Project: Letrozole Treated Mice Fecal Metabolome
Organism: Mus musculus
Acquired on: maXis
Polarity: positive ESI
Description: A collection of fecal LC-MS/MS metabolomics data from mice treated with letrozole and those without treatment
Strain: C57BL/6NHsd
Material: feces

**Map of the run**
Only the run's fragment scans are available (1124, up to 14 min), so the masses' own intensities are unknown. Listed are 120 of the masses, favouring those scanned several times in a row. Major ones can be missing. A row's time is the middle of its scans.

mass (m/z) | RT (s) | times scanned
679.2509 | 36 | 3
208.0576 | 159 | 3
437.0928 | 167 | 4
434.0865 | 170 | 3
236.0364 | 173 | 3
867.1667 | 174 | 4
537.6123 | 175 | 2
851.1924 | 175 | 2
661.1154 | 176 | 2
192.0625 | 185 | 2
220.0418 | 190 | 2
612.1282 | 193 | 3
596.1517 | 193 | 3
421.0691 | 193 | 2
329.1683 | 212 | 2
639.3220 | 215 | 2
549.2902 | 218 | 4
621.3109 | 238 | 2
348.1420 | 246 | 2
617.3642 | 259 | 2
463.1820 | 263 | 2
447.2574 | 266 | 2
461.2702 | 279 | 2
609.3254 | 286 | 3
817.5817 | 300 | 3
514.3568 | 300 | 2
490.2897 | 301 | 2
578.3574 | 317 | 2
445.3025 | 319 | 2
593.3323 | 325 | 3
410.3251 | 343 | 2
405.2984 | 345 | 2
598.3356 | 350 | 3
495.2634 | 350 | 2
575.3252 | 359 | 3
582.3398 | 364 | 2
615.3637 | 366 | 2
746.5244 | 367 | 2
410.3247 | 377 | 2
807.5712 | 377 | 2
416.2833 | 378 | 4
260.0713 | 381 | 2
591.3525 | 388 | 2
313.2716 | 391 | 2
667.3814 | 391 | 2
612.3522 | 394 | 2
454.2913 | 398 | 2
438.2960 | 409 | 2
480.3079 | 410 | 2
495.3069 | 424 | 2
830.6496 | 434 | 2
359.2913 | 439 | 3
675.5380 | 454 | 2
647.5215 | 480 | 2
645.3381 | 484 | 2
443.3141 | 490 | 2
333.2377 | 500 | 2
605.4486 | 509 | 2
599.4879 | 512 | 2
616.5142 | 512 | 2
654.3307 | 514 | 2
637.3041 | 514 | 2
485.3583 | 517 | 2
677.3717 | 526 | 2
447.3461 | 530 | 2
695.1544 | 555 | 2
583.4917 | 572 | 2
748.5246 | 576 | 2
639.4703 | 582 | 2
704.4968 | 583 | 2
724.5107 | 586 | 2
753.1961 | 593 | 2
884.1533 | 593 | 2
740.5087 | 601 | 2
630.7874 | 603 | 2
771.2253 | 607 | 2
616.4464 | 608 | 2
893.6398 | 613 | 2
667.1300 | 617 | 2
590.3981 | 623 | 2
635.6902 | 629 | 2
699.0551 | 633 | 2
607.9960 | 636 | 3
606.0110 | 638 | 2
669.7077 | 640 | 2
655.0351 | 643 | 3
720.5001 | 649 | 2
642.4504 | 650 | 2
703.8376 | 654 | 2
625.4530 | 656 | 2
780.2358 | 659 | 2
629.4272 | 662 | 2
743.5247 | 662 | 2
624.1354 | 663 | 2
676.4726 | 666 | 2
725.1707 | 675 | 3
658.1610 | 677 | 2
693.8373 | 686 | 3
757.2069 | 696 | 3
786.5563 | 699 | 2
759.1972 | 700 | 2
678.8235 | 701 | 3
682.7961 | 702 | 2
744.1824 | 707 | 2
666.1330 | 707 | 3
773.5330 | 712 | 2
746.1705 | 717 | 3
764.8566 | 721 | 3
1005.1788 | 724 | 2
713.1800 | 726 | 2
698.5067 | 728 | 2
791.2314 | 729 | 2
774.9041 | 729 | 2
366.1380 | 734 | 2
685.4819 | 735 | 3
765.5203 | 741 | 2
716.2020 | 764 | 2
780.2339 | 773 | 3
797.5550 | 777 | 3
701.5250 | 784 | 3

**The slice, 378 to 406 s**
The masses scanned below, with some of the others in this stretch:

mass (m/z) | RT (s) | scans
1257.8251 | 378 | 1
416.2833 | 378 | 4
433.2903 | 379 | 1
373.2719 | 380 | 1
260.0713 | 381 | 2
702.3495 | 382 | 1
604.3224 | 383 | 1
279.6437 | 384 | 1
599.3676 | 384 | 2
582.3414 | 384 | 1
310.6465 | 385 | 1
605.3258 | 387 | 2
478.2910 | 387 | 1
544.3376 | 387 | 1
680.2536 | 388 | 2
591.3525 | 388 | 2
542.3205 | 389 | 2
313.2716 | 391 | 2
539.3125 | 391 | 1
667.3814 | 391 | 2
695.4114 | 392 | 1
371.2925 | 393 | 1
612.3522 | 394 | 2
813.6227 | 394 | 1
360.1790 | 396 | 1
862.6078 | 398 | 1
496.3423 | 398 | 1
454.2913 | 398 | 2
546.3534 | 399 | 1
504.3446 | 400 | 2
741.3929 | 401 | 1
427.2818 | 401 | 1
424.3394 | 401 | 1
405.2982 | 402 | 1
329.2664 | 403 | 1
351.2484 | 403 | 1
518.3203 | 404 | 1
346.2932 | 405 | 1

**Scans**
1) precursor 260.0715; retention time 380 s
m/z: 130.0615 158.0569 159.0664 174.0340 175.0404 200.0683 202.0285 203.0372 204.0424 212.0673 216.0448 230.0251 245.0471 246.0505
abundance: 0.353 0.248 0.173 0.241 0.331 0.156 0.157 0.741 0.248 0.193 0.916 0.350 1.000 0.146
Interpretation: Likely formula C14H13NO2S ([M+H]+, ion C14H14NO2S+).
Fragment ions: m/z 159.0664 C10H9NO+•; m/z 200.0683 C12H10NO2+ (C2H4S lost); m/z 202.0285 C11H8NOS+ (C3H6O lost); m/z 203.0372 C11H9NOS+•; m/z 212.0673 C13H10NO2+ (CH4S lost); m/z 216.0448 C12H10NOS+ (C2H4O lost); m/z 230.0251 C12H8NO2S+ (C2H6 lost); m/z 245.0471 C13H11NO2S+•

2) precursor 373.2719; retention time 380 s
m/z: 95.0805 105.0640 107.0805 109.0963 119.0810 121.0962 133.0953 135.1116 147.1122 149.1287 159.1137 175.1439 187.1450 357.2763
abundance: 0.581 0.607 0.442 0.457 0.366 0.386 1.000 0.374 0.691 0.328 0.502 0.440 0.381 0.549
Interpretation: The ion is C24H37O3+. Some main peaks are unassigned, so the spectrum may be mixed.

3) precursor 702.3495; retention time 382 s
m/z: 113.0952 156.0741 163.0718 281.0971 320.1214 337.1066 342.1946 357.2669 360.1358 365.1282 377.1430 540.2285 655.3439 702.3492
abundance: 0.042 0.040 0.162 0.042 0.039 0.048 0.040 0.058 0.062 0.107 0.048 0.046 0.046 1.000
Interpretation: Formula candidates: C41H47F3N3O4+ 0.83. Top candidate: [M+H]+ of C41H46F3N3O4. If C41H47F3N3O4+: fragments: 163.0718 C8H10F3+, 113.0952 C7H13O+.

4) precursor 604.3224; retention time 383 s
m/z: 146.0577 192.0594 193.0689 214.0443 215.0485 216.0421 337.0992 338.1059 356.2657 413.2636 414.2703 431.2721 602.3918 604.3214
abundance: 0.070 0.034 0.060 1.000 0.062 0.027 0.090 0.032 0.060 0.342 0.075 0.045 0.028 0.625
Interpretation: Best ion formula, uncertain: C29H51NO10P+. A better scan would help confirm this.
Fragment ions: m/z 146.0577 C9H8NO+; m/z 193.0689 C7H13O6+; m/z 214.0443 C5H13NO6P+; m/z 337.0992 C13H22O8P+; m/z 414.2703 C22H41NO4P+; m/z 604.3214 precursor

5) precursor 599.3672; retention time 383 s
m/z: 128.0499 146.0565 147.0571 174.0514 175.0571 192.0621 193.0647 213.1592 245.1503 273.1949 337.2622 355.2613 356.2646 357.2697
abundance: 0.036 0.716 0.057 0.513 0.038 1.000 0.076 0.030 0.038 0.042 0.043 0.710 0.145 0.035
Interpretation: Likely formula C34H47NO7 ([M+NH4]+, ion C34H51N2O7+).
Fragment ions: m/z 192.0621 C10H10NO3+; m/z 273.1949 C17H25N2O+; m/z 337.2622 C23H33N2+; m/z 355.2613 C24H35O2+
Chance of each structure for C34H47NO7 [M+NH4]+: CC(CCC(=O)O)C1CCC2C3C(O)CC4CC(OC(=O)CC5C(=O)Nc6ccccc65)CCC4(C)C3CC(O)C12C (in silico) (0.15); none of these (0.85)

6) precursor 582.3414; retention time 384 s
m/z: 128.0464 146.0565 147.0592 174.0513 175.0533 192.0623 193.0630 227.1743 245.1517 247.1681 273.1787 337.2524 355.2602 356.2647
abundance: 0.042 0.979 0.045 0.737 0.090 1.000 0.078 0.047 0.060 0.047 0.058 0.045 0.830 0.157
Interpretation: Appears at about the same time as scan 5, and together they fit one molecule, C34H47NO7, as [M+NH4]+ there and [M+H]+ here. Without that clue: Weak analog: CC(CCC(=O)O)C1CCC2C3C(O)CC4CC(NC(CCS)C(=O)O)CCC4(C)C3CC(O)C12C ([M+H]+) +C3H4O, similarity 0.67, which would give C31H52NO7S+.

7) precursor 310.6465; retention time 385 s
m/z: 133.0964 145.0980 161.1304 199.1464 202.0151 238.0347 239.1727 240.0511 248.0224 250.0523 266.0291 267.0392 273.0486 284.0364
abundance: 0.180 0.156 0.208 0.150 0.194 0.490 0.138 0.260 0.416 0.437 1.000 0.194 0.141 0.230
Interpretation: No confident match or formula.

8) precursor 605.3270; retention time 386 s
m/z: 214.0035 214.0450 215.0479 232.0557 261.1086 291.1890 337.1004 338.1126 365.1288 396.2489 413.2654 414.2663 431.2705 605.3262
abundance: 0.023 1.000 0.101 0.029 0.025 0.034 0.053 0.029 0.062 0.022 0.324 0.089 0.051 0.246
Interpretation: Best ion formula, uncertain: C29H51NO10P+. The selected precursor is its M+1 isotope peak.

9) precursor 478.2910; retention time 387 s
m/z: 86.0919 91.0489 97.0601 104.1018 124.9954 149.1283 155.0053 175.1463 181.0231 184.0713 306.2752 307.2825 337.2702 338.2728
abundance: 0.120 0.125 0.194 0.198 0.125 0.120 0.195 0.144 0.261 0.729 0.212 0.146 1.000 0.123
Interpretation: The ion is C23H45NO7P+. Likely class: Glycerophospholipids.
Fragment ions: m/z 175.1463 C13H19+; m/z 181.0231 C5H10O5P+; m/z 184.0713 C5H15NO4P+; m/z 306.2752 C20H36NO+; m/z 337.2702 C21H37O3+

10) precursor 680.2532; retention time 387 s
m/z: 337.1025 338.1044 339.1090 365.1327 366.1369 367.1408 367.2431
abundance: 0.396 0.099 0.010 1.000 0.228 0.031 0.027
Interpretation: Formula candidates: C32H42NO15+ 0.31.

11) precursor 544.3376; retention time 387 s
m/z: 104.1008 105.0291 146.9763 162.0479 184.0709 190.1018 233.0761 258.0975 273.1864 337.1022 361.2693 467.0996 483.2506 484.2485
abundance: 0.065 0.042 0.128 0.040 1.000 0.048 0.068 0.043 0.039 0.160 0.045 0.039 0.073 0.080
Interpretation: Likely formula C28H50NO7P ([M+H]+, ion C28H51NO7P+).
Fragment ions: m/z 184.0709 C5H15NO4P+; m/z 233.0761 C6H18O7P+; m/z 361.2693 C23H37O3+

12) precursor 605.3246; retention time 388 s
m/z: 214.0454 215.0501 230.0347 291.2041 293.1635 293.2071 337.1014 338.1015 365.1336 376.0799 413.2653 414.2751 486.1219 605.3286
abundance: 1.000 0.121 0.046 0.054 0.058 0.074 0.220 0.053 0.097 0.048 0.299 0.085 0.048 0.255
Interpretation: Best ion formula, uncertain: C29H51NO10P+. The selected precursor is its M+1 isotope peak.

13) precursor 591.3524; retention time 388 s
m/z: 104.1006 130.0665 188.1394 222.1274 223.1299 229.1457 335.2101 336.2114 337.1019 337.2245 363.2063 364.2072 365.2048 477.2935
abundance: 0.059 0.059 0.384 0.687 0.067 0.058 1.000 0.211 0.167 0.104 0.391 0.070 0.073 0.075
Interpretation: Best ion formula, uncertain: C34H47N4O5+.
Fragment ions: m/z 335.2101 C22H27N2O+; m/z 337.2245 C22H29N2O+

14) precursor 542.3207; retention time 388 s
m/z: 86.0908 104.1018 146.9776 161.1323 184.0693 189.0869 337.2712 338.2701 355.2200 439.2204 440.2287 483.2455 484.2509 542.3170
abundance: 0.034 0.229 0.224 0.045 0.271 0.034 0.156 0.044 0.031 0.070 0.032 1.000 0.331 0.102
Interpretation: Likely formula C26H50NO7P ([M+Na]+, ion C26H50NNaO7P+).
Fragment ions: m/z 337.2712 C21H37O3+; m/z 483.2455 C23H41NaO7P+ (C3H9N lost); m/z 542.3170 precursor

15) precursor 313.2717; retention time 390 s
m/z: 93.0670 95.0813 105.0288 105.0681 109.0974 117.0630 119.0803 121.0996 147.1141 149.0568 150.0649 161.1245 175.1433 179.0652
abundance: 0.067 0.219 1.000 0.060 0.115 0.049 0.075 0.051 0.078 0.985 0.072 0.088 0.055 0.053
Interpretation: Best ion formula, uncertain: C19H37O3+. The call may need more than this one scan. Some main peaks are unassigned, so the spectrum may be mixed.

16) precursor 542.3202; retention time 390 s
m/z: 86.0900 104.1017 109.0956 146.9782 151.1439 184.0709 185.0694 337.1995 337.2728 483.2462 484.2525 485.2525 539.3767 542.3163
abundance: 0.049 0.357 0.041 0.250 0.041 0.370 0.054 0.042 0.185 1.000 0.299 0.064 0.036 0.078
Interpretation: Likely formula C26H50NO7P ([M+Na]+, ion C26H50NNaO7P+).
Fragment ions: m/z 337.2728 C24H35N+•; m/z 483.2462 C23H41NaO7P+ (C3H9N lost); m/z 542.3163 precursor

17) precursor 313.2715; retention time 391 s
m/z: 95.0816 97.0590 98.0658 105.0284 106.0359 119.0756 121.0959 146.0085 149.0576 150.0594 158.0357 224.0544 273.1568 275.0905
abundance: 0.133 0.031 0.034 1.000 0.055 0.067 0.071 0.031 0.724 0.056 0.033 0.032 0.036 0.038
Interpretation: Best ion formula, uncertain: C19H37O3+. Possibly formed in the source. Some main peaks are unassigned, so the spectrum may be mixed.

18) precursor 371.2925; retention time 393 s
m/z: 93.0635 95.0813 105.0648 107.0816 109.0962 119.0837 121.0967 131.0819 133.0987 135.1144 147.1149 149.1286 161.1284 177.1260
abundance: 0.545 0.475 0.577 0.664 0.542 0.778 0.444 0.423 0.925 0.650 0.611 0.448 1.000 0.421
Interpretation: The ion is C25H39O2+. A better scan would help confirm this. Some main peaks are unassigned, so the spectrum may be mixed.

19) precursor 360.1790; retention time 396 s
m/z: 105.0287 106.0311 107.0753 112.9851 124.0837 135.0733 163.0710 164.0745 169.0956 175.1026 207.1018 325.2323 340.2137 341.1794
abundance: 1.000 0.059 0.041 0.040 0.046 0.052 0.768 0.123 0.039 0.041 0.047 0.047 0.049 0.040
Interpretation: The ion is C20H26NO5+. A better scan would help confirm this. Some main peaks are unassigned, so the spectrum may be mixed.

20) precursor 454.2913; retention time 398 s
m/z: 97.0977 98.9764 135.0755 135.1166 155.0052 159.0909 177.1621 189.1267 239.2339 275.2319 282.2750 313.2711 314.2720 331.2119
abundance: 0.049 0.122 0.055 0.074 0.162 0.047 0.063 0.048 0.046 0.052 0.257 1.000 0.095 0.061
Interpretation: Fragments are those of a lysophosphatidylethanolamine. Mass fits LPE 16:0, C21H44NO7P, as [M+H]+. The spectrum gives chain length, not branching or attachment site.
Fragment ions: m/z 177.1621 C13H21+; m/z 239.2339 C16H31O+; m/z 282.2750 C18H36NO+; m/z 313.2711 C19H37O3+

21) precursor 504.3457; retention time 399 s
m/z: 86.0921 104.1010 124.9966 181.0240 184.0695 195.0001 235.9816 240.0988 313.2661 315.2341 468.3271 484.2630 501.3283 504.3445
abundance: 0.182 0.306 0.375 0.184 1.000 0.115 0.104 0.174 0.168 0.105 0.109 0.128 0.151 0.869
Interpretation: Not annotated.

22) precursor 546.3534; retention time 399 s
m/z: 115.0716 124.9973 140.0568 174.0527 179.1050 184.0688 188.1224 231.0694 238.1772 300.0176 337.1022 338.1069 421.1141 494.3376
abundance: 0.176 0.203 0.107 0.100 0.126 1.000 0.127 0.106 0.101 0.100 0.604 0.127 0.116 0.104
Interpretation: Best ion formula, uncertain: C28H53NO7P+.

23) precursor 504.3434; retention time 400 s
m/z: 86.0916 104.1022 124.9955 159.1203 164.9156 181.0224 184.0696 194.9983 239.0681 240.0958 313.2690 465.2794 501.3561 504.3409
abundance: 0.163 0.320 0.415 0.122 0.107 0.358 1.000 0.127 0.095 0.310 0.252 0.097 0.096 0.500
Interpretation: Unknown.

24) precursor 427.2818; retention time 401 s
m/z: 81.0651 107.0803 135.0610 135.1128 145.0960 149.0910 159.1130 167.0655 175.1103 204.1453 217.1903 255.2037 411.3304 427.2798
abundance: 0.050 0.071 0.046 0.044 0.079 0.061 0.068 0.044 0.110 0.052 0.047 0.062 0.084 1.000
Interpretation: The ion is C25H40NaO4+. This ion alone may not settle the call.

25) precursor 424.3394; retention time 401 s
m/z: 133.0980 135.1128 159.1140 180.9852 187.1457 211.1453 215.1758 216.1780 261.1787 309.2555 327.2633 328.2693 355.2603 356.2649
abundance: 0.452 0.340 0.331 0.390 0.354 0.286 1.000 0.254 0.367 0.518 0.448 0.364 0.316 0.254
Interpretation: Unknown.

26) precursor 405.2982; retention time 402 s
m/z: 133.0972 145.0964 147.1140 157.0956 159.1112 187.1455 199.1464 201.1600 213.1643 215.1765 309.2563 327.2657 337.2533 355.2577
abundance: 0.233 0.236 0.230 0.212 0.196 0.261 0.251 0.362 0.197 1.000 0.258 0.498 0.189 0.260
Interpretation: The ion is C25H41O4+. A better scan would help confirm this.

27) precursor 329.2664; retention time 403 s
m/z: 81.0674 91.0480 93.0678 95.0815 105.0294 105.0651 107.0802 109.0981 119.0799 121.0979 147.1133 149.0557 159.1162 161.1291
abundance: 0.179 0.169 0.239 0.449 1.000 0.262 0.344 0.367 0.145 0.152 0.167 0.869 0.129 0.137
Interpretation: Best ion formula, uncertain: C19H37O4+. The call may need more than this one scan. Some main peaks are unassigned, so the spectrum may be mixed.

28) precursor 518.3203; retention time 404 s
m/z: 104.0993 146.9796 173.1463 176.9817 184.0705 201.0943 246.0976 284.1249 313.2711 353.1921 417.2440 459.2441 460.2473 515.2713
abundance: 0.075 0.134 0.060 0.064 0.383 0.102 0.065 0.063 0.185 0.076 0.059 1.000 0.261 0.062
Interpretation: Tentatively the lipid LPC 16:0 (C24H50NO7P, [M+Na]+).
Fragment ions: m/z 146.9796 C2H5NaO4P+; m/z 313.2711 C19H37O3+; m/z 459.2441 C21H41NaO7P+ (C3H9N lost)

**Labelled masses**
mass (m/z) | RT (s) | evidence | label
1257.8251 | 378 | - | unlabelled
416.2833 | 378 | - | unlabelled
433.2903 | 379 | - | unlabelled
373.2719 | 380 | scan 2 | probably C24H37O3+ (the spectrum may be mixed)
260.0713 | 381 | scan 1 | probably C14H13NO2S [M+H]+
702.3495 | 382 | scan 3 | unlabelled
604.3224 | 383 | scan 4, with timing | tentatively C29H51NO10P+, though it may just be [M+Na]+ of the molecule that gives 599.3676 (C34H47NO7)
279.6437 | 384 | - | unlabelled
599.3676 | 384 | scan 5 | probably C34H47NO7 [M+NH4]+
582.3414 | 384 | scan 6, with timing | probably [M+H]+ of the molecule that gives 599.3676 (C34H47NO7)
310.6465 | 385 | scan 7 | unlabelled
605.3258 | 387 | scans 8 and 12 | perhaps an isotope peak of C29H51NO10P+
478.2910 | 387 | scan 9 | C23H45NO7P+
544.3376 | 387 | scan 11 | probably C28H50NO7P [M+H]+
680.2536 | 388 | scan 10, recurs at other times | unlabelled (perhaps background, or a peak's tail)
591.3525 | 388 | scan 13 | tentatively C34H47N4O5+
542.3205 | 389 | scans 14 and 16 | probably C26H50NO7P [M+Na]+
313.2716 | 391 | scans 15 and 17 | tentatively C19H37O3+ (the spectrum may be mixed)
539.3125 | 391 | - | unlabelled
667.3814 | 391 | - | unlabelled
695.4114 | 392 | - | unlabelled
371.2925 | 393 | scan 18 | probably C25H39O2+ (the spectrum may be mixed)
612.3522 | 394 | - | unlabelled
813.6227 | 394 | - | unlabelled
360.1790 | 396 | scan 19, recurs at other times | probably C20H26NO5+ (the spectrum may be mixed) (perhaps background, or a peak's tail)
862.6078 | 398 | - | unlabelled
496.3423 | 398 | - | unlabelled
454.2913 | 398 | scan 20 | LPE 16:0, C21H44NO7P [M+H]+
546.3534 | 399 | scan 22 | tentatively C28H53NO7P+
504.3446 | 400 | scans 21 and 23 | unlabelled
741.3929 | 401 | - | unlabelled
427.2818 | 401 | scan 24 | probably C25H40NaO4+
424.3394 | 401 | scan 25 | unlabelled
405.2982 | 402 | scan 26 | probably C25H41O4+
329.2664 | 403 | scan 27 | tentatively C19H37O4+ (the spectrum may be mixed)
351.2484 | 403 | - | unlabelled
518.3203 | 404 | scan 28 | tentatively LPC 16:0, C24H50NO7P [M+Na]+
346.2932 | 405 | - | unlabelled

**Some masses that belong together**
- At 384 s, 2 masses probably come from one molecule, C34H47NO7: 599.3676 [M+NH4]+ and 582.3414 [M+H]+.